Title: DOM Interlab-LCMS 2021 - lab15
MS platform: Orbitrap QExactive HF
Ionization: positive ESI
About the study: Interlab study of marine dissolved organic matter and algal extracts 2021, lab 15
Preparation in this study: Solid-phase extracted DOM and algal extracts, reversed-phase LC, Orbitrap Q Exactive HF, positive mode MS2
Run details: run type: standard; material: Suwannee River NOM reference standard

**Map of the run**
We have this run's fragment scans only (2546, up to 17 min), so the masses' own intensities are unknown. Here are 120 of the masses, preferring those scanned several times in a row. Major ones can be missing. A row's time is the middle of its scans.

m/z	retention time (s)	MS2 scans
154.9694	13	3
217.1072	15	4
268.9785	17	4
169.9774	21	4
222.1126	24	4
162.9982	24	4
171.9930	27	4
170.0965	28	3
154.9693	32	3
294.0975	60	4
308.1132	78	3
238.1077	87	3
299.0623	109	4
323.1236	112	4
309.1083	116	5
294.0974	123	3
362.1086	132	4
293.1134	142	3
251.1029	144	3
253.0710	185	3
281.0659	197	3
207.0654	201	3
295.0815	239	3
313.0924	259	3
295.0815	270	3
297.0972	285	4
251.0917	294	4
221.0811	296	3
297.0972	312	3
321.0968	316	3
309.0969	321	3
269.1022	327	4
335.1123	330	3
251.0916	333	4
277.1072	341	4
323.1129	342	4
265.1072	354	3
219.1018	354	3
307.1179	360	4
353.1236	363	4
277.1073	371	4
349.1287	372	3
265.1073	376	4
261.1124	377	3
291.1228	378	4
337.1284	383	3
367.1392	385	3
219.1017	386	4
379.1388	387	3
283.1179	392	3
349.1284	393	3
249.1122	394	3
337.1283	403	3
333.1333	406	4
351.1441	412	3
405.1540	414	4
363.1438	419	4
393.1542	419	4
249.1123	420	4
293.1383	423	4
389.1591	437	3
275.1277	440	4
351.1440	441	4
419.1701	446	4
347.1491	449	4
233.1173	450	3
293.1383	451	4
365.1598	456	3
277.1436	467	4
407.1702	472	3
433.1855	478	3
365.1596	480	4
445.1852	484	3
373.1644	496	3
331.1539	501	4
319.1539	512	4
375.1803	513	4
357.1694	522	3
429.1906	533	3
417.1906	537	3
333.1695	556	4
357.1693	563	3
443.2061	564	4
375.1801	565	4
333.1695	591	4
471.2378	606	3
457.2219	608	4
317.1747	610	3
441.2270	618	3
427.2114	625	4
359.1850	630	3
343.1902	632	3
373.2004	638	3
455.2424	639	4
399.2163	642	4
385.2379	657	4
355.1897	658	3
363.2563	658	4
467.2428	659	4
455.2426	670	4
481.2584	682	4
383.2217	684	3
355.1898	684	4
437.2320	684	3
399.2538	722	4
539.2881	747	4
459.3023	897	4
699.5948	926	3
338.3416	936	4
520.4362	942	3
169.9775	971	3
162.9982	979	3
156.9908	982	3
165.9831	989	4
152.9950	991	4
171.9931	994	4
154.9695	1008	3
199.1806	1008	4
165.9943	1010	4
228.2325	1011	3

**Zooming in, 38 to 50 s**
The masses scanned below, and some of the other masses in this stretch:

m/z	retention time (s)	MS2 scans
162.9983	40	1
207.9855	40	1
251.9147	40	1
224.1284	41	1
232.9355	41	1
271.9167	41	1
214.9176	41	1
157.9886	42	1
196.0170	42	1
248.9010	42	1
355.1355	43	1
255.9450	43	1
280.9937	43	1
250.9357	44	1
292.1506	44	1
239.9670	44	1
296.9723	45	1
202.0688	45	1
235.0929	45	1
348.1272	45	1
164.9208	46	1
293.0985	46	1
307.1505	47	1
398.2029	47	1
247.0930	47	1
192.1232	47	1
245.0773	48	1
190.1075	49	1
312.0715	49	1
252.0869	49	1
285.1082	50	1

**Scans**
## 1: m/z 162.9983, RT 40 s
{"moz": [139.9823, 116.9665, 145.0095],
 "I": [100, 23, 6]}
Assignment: Likely inorganic or metal-containing ion.

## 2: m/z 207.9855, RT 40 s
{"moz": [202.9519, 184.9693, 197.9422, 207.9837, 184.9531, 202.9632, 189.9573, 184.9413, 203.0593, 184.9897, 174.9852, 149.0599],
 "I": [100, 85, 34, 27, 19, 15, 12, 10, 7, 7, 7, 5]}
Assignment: Likely inorganic or metal-containing ion.

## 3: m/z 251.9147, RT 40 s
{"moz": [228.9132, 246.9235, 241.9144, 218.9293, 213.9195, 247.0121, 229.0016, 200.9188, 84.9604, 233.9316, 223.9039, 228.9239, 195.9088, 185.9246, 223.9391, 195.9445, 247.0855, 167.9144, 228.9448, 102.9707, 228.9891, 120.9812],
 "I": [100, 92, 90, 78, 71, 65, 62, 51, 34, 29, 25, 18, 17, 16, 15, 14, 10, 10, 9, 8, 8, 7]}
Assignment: Likely inorganic or metal-containing ion.

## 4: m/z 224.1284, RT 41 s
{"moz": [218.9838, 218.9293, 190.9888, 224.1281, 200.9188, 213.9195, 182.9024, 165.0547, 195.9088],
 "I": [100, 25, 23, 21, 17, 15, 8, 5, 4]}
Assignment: Ion formula C12H18NO3+; adduct and structure open. This scan alone may not settle the call. Some main peaks are unassigned, so the spectrum may be mixed.

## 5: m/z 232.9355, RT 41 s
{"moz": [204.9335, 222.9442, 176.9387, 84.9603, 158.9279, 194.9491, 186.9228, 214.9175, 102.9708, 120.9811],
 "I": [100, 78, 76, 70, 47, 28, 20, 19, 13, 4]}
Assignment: Likely inorganic or metal-containing ion.

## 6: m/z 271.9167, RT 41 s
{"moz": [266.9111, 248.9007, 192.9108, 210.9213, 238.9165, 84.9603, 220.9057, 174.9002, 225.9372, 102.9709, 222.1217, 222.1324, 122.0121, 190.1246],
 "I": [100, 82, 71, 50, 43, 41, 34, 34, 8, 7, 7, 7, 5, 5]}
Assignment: Likely inorganic or metal-containing ion.

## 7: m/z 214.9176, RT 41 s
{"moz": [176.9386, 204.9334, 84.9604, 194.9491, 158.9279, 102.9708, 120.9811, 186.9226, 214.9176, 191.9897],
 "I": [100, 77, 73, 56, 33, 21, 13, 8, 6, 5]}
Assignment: Likely inorganic or metal-containing ion.

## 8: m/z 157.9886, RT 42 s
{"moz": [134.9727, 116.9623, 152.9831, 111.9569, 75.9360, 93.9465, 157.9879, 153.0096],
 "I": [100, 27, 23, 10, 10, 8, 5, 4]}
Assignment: Likely inorganic or metal-containing ion.

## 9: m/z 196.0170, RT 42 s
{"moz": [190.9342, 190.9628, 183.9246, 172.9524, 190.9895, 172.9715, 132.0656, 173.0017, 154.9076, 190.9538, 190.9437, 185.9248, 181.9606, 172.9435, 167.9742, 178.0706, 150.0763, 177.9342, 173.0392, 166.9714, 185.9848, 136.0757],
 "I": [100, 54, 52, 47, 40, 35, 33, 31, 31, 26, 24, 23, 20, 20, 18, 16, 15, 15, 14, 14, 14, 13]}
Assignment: Likely inorganic or metal-containing ion.

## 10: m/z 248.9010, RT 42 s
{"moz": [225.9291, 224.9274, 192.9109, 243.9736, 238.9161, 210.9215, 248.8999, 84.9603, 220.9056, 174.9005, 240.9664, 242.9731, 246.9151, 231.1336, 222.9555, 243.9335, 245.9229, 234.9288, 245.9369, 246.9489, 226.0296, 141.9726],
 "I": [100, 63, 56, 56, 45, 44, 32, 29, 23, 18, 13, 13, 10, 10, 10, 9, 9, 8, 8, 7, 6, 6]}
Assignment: Likely inorganic or metal-containing ion.

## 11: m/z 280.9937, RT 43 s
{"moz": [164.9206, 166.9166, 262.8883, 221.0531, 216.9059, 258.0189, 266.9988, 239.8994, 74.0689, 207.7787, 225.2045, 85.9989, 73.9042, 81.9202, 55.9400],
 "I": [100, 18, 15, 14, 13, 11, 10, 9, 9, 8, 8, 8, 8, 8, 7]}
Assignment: Likely inorganic or metal-containing ion.

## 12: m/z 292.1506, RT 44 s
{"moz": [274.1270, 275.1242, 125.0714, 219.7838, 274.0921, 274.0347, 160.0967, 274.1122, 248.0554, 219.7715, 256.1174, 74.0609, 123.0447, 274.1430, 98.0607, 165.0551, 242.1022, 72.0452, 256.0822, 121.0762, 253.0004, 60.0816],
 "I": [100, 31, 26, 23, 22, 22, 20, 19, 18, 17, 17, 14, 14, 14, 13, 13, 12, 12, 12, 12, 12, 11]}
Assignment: Losses from the precursor: NH3 to 275.1242. By mass alone: 125.0714 C6H9N2O+, 123.0447 C7H7O2+, 98.0607 C5H8NO+, 74.0609 C3H8NO+, 72.0452 C3H6NO+.

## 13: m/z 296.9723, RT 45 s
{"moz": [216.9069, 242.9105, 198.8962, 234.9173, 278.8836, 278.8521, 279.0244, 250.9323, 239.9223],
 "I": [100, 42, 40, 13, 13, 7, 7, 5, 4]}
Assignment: Likely inorganic or metal-containing ion.

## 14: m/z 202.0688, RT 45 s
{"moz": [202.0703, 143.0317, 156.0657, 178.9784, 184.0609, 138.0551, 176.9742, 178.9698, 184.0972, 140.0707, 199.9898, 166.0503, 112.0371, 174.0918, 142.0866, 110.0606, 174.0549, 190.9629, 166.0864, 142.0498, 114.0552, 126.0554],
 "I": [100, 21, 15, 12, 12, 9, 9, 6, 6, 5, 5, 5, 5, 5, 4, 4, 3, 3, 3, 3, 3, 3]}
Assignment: Assigned product ions: 143.0317 C4H8NaO4+, 142.0498 C6H8NO3+, 112.0371 C3H7NNaO2+, 110.0606 C6H8NO+. Best ion formula, uncertain: C6H13NNaO5+.

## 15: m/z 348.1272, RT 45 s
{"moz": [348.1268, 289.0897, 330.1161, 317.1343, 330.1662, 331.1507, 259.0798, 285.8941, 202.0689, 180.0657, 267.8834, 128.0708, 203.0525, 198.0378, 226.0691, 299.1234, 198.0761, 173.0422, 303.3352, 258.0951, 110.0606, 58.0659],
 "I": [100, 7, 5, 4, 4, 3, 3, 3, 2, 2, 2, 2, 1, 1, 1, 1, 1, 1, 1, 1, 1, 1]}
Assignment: By mass alone: 128.0708 C6H10NO2+, 110.0606 C6H8NO+, 58.0659 C3H8N+.

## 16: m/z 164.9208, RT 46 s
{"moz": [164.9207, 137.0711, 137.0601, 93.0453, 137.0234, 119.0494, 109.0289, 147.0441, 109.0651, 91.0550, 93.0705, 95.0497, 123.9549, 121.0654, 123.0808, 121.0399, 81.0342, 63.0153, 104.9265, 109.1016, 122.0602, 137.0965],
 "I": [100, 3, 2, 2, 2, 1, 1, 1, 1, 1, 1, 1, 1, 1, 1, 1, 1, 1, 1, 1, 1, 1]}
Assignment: Unassigned.

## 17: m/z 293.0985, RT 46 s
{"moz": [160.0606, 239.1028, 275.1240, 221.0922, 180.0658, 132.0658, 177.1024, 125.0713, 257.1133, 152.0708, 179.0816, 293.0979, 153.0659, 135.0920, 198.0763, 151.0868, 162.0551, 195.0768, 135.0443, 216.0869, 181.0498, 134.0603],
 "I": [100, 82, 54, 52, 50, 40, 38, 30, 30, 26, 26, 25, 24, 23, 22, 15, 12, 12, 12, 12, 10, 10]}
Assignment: Tentatively EDTA, O=C(O)CN(CCN(CC(=O)O)CC(=O)O)CC(=O)O (C10H16N2O8, [M+H]+). Class: Carboxylic acids and derivatives.
Possible structures for C10H16N2O8 [M+H]+ (probability):
  EDTA, O=C(O)CN(CCN(CC(=O)O)CC(=O)O)CC(=O)O, p=62%
  EDDS, O=C(O)CC(NCCNC(CC(=O)O)C(=O)O)C(=O)O, p=5%
  not listed, p=33%

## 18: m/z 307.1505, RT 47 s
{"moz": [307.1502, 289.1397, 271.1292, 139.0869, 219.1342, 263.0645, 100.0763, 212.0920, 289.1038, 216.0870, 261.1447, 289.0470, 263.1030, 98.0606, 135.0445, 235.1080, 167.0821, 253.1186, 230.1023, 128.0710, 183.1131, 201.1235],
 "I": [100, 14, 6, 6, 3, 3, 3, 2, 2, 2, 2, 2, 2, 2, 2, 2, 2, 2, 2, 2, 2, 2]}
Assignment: Losses from the precursor: C3H9NO2 to 216.0870. Fragment formulas: 289.1397 C12H21N2O6+, 271.1292 C12H19N2O5+, 139.0869 C7H11N2O+. Best ion formula, uncertain: C12H23N2O7+.

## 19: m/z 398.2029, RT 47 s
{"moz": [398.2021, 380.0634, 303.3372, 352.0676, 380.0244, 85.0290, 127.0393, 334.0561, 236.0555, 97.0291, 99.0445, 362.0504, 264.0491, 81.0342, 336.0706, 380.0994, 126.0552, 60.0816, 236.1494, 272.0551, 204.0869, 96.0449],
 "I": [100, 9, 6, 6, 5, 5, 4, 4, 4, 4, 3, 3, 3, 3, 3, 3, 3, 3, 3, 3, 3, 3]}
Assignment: By mass alone: 127.0393 C6H7O3+, 99.0445 C5H7O2+, 97.0291 C5H5O2+, 85.0290 C4H5O2+, 81.0342 C5H5O+. Often a marker: 85.0290 (the acylcarnitine marker); isomers are possible.

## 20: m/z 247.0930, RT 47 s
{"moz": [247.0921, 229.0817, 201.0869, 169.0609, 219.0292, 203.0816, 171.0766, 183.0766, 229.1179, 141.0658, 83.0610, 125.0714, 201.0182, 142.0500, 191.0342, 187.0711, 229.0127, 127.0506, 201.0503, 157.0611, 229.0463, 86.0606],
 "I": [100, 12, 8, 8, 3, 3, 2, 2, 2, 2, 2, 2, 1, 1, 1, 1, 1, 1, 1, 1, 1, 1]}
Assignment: Losses from the precursor: CH2O2 + H2O to 183.0766. Best ion formula, uncertain: C9H15N2O6+.

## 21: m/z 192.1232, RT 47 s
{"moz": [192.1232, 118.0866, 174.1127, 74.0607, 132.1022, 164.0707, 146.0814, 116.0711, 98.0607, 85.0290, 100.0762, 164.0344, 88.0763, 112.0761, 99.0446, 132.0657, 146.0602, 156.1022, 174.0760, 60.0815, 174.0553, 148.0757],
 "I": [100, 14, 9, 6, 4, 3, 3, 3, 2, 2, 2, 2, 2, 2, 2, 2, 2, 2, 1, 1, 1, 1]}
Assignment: Peaks explained: 174.1127 C8H16NO3+, 118.0866 C5H12NO2+. C8H18NO4+; most likely C8H17NO4 as [M+H]+. No structure assigned.

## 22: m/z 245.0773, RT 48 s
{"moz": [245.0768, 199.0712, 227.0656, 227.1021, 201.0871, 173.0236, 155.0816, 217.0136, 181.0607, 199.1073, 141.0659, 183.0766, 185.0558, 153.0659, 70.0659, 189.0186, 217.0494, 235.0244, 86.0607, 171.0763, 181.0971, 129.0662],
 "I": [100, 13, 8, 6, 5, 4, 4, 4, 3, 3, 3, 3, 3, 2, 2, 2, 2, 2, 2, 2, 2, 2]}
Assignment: Losses from the precursor: C2H4O2 to 185.0558. Best ion formula, uncertain: C9H13N2O6+. Class: Carboxylic acids and derivatives.

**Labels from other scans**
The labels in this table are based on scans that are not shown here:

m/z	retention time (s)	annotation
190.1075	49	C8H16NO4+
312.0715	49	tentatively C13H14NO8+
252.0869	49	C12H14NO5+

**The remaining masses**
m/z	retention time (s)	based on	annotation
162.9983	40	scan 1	probably an inorganic or metal-containing ion
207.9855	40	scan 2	probably an inorganic or metal-containing ion
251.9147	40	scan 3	probably an inorganic or metal-containing ion
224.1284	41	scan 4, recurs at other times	probably C12H18NO3+ (the spectrum may be mixed) (perhaps background, or a peak's tail)
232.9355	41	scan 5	probably an inorganic or metal-containing ion
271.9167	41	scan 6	probably an inorganic or metal-containing ion
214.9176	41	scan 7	probably an inorganic or metal-containing ion
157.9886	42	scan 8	probably an inorganic or metal-containing ion
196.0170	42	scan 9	probably an inorganic or metal-containing ion
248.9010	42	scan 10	probably an inorganic or metal-containing ion
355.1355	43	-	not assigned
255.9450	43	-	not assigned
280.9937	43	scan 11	probably an inorganic or metal-containing ion
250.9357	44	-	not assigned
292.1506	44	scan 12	not assigned
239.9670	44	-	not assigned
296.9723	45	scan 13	probably an inorganic or metal-containing ion
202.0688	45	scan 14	tentatively C6H13NNaO5+
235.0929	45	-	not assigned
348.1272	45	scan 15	not assigned
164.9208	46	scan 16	not assigned
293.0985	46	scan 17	tentatively EDTA, C10H16N2O8 [M+H]+, usually a lab contaminant
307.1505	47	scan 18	tentatively C12H23N2O7+
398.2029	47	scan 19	not assigned
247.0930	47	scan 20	tentatively C9H15N2O6+
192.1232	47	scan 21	probably C8H17NO4 [M+H]+
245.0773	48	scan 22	tentatively C9H13N2O6+
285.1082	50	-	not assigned